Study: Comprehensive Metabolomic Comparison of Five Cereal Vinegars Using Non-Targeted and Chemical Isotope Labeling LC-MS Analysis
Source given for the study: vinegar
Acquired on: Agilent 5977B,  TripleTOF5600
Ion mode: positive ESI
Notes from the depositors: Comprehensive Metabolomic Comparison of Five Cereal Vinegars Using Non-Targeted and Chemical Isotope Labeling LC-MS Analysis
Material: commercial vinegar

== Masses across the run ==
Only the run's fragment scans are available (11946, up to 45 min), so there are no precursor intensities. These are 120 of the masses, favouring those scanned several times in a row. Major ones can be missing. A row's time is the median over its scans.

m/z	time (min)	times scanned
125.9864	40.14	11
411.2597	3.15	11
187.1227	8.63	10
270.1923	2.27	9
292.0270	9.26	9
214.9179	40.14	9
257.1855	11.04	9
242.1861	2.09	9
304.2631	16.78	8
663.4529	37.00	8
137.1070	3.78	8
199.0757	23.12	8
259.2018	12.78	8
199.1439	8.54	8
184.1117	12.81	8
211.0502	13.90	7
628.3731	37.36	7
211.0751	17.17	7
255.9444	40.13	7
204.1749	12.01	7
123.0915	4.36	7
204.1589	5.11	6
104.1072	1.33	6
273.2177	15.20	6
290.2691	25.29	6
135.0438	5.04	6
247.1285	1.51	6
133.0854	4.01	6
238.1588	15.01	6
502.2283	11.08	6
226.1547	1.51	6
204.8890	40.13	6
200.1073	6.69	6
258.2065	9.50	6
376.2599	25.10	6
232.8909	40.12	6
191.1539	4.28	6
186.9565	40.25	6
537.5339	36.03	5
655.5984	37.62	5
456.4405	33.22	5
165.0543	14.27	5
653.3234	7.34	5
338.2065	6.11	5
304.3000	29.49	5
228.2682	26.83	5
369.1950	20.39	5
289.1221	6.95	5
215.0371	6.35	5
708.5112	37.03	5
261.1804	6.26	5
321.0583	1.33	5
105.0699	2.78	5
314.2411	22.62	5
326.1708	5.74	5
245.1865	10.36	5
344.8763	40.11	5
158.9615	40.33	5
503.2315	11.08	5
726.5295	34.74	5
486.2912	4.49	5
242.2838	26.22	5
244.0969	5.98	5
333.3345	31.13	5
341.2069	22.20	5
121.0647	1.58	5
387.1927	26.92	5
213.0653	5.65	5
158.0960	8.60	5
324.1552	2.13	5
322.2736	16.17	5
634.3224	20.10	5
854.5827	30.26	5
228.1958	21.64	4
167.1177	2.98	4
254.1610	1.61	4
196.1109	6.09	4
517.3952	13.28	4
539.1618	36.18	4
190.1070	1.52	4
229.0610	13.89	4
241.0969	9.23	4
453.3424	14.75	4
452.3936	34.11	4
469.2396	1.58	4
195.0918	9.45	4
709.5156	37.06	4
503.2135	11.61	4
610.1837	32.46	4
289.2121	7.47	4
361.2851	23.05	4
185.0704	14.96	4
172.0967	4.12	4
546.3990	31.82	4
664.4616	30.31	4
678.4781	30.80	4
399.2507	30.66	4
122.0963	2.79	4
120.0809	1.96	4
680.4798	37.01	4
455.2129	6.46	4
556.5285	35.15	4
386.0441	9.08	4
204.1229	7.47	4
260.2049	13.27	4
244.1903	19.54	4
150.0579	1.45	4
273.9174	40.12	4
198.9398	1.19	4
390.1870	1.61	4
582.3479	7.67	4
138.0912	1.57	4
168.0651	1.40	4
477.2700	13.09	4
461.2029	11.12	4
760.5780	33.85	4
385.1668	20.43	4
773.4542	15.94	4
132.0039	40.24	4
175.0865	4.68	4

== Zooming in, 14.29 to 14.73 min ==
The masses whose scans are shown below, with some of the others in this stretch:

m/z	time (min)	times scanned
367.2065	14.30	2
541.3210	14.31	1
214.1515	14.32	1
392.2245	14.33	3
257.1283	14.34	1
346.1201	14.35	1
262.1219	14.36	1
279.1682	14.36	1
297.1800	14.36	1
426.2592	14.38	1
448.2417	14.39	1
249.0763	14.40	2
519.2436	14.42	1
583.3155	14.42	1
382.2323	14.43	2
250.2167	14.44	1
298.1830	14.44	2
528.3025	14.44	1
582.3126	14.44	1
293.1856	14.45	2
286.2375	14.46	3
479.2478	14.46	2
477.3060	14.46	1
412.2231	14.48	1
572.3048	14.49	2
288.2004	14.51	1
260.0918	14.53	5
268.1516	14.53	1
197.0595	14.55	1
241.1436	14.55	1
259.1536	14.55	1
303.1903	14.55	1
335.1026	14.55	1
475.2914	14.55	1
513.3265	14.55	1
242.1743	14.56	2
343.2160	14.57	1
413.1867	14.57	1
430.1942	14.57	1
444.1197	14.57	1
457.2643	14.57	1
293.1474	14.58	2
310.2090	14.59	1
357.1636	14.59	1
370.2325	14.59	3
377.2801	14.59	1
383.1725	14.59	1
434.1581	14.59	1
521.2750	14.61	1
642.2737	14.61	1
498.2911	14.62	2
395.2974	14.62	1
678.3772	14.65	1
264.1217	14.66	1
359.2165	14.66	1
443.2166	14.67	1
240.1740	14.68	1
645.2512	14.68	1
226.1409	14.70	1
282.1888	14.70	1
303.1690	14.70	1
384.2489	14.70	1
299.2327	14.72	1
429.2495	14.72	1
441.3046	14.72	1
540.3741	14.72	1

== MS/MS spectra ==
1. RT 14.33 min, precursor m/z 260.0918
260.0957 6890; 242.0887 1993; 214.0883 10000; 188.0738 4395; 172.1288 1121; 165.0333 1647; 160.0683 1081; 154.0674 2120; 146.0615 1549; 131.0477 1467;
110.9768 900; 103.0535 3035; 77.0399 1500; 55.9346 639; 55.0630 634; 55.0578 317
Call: Ranked ion formulas (unconfirmed): C9H19NNaO4S+ 0.08. Mass differences fit CH2O2 to 214.0883. Low-mass fragments fit 77.0399 C6H5+.

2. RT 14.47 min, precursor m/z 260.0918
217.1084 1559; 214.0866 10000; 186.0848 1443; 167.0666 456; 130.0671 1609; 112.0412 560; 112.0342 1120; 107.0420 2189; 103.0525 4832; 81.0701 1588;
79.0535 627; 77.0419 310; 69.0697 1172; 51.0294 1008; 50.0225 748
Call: Best ion formula, uncertain: C14H14NO4+. Some main peaks are unassigned, so the spectrum may be mixed.

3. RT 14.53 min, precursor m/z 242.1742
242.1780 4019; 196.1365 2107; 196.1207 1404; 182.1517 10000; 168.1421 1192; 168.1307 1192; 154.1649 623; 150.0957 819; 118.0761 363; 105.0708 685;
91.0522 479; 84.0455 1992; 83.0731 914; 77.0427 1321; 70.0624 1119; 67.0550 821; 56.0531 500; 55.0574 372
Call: Best ion formula, uncertain: C13H24NO3+. A better scan would help confirm this. Some main peaks are unassigned, so the spectrum may be mixed.

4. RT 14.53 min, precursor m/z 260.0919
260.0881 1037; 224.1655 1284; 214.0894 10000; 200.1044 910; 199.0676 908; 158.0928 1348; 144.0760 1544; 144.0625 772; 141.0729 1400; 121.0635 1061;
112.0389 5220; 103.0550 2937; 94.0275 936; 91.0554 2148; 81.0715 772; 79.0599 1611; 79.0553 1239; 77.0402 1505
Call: Ion formula C14H14NO4+; adduct and structure open. A better scan would help confirm this.

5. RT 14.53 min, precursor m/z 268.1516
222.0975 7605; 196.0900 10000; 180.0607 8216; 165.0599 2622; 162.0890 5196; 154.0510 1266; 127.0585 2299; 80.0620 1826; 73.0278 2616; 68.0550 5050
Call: Low-mass fragments fit 73.0278 C3H5O2+.

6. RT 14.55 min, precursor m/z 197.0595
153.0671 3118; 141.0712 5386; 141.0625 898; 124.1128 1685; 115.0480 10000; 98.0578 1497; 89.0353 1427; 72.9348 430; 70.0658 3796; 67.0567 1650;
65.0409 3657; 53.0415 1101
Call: Low-mass fragments fit 141.0712 C11H9+, 70.0658 C4H8N+. Possible markers: 70.0658 (proline immonium).

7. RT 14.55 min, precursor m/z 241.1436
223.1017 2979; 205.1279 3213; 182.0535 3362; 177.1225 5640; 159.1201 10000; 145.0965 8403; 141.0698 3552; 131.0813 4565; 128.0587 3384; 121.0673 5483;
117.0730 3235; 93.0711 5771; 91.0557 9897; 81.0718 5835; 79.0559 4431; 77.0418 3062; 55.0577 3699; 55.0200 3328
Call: Best ion formula, uncertain: C13H21O4+. Some main peaks are unassigned, so the spectrum may be mixed.

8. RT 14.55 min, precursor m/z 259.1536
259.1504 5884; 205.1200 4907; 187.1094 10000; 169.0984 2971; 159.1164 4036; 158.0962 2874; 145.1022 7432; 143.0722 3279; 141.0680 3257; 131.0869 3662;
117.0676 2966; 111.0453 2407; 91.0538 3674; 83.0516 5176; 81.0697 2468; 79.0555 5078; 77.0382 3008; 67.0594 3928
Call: Low-mass fragments fit 158.0962 C11H12N+, 145.1022 C11H13+, 131.0869 C10H11+, 111.0453 C6H7O2+, 81.0697 C6H9+, 79.0555 C6H7+.

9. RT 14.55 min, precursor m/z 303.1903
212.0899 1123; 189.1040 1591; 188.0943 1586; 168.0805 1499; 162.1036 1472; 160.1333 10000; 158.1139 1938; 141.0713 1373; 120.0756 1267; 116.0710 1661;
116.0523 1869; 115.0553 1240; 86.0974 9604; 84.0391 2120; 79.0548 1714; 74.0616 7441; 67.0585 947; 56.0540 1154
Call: Best ion formula, uncertain: C14H27N2O5+. A better scan would help confirm this.
Annotated peaks:
79.0548: C6H7+
86.0974: C5H12N+
115.0553: C9H7+
116.0710: C5H10NO2+
141.0713: C11H9+
160.1333: C8H18NO2+
162.1036: C11H14O+•
188.0943: C11H12N2O+•
189.1040: C11H13N2O+

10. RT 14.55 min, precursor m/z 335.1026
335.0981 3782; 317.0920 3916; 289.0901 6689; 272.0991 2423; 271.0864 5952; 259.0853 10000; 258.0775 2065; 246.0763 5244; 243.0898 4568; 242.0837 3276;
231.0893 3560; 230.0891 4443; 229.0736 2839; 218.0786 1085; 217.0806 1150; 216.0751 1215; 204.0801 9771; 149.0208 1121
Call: Ion C19H15N2O4+, likely [M+H]+ of C19H14N2O4; structure open.

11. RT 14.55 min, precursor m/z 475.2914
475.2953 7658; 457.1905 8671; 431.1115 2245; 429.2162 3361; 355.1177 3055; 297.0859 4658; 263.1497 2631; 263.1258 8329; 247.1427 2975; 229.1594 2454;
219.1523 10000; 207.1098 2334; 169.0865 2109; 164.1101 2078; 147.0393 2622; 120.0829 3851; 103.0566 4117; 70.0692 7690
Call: Best ion formula, uncertain: C25H39N4O5+.

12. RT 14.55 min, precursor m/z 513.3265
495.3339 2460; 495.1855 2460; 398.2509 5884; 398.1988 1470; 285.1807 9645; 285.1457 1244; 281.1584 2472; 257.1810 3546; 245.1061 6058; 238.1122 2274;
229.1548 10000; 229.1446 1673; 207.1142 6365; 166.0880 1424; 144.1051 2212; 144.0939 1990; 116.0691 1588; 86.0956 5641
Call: Low-mass fragments fit 86.0956 C5H12N+. Possible markers: 86.0956 (leucine or isoleucine immonium).

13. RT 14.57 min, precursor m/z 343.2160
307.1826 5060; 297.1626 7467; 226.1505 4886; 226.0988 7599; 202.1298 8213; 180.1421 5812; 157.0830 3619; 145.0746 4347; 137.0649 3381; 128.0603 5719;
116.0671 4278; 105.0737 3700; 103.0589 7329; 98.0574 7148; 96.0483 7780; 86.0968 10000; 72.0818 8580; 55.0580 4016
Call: Low-mass fragments fit 86.0968 C5H12N+, 72.0818 C4H10N+. Possible markers: 86.0968 (leucine or isoleucine immonium).

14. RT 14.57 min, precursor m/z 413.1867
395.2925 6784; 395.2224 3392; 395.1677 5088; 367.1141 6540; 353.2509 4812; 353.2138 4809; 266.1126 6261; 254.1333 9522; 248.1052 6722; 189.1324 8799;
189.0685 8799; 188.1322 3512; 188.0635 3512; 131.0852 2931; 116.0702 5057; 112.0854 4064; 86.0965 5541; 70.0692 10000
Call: Low-mass fragments fit 116.0702 C5H10NO2+, 86.0965 C5H12N+. Possible markers: 86.0965 (leucine or isoleucine immonium).

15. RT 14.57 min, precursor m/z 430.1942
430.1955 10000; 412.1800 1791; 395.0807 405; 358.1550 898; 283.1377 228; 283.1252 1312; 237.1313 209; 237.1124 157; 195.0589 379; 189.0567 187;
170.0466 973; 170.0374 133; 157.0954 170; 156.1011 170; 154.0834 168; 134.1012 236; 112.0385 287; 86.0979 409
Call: Best ion formula, uncertain: C20H29N3NaO6+. Another ion of the same compound would help confirm this.
Annotated peaks:
112.0385: C5H6NO2+
157.0954: C5H14N2NaO2+
170.0466: C8H7N2NaO+•
237.1124: C13H17O4+
283.1252: C11H20N2NaO5+
430.1955: C20H29N3NaO6+ precursor

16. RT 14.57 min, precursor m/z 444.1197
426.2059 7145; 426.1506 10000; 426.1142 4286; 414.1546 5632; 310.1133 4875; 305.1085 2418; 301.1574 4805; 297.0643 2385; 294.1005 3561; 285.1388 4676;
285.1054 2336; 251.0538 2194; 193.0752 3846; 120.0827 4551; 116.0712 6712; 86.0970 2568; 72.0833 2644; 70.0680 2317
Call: Low-mass fragments fit 116.0712 C5H10NO2+, 86.0970 C5H12N+. Possible markers: 86.0970 (leucine or isoleucine immonium).

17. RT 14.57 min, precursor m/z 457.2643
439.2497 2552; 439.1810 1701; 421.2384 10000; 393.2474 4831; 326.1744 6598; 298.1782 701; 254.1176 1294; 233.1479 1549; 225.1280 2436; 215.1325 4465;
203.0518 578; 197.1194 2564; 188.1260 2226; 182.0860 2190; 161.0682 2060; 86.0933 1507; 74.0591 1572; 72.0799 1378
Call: Low-mass fragments fit 74.0591 C3H8NO+, 72.0799 C4H10N+.

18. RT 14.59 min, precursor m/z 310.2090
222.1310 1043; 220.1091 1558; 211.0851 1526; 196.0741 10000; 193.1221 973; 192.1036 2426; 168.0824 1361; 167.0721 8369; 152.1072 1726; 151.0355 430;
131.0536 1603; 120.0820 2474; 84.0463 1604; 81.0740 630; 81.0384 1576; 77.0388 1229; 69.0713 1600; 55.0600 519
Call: Low-mass fragments fit 77.0388 C6H5+.

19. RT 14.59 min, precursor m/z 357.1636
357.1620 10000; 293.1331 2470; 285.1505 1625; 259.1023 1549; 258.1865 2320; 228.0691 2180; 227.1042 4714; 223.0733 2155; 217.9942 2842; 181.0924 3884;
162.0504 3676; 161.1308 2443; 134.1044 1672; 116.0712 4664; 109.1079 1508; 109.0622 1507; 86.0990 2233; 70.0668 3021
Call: Low-mass fragments fit 116.0712 C5H10NO2+.

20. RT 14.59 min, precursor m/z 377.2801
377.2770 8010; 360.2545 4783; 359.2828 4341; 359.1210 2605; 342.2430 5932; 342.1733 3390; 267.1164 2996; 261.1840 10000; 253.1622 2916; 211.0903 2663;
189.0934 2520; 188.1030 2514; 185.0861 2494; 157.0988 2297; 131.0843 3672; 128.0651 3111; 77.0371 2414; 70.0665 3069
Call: Ion formula C22H37N2O3+; adduct and structure open.

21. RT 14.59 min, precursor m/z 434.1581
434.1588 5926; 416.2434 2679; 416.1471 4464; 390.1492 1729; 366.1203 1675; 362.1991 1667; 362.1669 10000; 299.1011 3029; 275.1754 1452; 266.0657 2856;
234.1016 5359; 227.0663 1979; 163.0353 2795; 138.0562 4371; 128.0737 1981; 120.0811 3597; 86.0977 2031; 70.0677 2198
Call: Ranked ion formulas (unconfirmed): C17H28N3O8S+ 0.22. Mass differences fit H2O to 416.1471. Low-mass fragments fit 138.0562 C7H8NO2+, 120.0811 C8H10N+, 86.0977 C5H12N+. Possible markers: 120.0811 (phenylalanine immonium), 86.0977 (leucine or isoleucine immonium).

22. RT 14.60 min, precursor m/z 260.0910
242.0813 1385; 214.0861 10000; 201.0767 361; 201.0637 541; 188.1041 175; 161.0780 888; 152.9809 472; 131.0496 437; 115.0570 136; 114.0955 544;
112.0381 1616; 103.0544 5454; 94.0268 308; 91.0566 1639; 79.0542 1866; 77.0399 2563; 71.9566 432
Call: Ion C14H14NO4+, likely [M+H]+ of C14H13NO4; structure open.
Annotated peaks:
77.0399: C6H5+
79.0542: C6H7+
103.0544: C8H7+
131.0496: C9H7O+
214.0861: C13H12NO2+ loss of CH2O2
242.0813: C14H12NO3+ loss of H2O

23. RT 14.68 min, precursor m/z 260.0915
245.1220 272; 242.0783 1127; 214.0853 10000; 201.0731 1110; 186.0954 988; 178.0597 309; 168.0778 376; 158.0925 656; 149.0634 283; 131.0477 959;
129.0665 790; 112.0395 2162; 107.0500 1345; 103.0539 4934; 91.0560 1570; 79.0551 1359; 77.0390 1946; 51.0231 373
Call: Ion C14H14NO4+, likely [M+H]+ of C14H13NO4; structure open.
Annotated peaks:
77.0390: C6H5+
79.0551: C6H7+
103.0539: C8H7+
107.0500: C7H7O+
112.0395: C5H6NO2+
214.0853: C13H12NO2+ loss of CH2O2
Ranked candidates for C14H13NO4 [M+H]+:
2-(3-methyl-2,5-dioxopyrrol-1-yl)-3-phenylpropanoic acid, CC1=CC(=O)N(C(Cc2ccccc2)C(=O)O)C1=O (14%)
not listed (86%)

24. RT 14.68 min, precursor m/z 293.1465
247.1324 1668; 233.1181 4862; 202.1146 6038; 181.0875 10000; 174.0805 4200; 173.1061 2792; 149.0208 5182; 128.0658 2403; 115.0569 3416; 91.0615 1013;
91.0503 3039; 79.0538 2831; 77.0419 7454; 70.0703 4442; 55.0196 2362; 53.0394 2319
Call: Ion formula C13H22N2NaO4+; adduct and structure open. Another ion of the same compound would help confirm this.

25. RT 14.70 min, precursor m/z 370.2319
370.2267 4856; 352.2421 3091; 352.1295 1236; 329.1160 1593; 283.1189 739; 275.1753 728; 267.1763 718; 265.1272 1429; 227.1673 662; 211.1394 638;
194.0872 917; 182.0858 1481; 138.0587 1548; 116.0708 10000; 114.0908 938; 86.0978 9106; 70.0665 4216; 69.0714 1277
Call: Best ion formula, uncertain: C16H33N3NaO5+. Another ion of the same compound would help confirm this.

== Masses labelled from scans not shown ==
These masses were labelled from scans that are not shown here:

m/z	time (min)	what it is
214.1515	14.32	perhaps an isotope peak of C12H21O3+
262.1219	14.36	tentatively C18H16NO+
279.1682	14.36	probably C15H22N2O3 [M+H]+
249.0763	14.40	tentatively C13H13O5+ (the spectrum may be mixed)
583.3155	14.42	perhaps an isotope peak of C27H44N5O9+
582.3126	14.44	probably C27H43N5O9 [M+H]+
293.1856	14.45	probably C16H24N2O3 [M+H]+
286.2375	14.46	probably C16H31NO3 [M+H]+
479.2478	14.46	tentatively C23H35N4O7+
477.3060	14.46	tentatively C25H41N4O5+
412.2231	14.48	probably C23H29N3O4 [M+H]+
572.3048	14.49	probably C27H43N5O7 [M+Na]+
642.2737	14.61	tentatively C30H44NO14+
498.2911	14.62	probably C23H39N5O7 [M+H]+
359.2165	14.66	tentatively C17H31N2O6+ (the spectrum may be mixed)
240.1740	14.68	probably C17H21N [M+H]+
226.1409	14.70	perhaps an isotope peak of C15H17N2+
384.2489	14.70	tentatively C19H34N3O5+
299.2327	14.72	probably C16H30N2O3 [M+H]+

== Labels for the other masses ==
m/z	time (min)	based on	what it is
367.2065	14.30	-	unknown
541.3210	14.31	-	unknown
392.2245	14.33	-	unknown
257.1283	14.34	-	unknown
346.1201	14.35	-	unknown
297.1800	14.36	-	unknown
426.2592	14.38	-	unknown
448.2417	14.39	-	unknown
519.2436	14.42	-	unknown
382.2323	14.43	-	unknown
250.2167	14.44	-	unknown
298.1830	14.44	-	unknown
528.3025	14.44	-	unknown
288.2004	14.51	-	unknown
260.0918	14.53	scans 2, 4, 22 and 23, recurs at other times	probably C14H13NO4 [M+H]+ (perhaps background, or a peak's tail)
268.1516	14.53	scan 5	unknown
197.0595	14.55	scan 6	unknown
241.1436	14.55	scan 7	tentatively C13H21O4+ (the spectrum may be mixed)
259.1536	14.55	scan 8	unknown
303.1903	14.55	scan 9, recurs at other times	tentatively C14H27N2O5+ (perhaps background, or a peak's tail)
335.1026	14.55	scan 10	probably C19H14N2O4 [M+H]+
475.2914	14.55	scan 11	tentatively C25H39N4O5+
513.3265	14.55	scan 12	unknown
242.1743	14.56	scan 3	tentatively C13H24NO3+ (the spectrum may be mixed)
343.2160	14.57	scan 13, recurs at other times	unknown (perhaps background, or a peak's tail)
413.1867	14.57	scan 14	unknown
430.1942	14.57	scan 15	tentatively C20H29N3NaO6+
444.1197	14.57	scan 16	unknown
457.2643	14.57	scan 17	unknown
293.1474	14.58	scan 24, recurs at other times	probably C13H22N2NaO4+ (perhaps background, or a peak's tail)
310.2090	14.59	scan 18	unknown
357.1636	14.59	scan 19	unknown
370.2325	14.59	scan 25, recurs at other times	tentatively C16H33N3NaO5+ (perhaps background, or a peak's tail)
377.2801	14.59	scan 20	probably C22H37N2O3+
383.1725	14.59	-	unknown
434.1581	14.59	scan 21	unknown
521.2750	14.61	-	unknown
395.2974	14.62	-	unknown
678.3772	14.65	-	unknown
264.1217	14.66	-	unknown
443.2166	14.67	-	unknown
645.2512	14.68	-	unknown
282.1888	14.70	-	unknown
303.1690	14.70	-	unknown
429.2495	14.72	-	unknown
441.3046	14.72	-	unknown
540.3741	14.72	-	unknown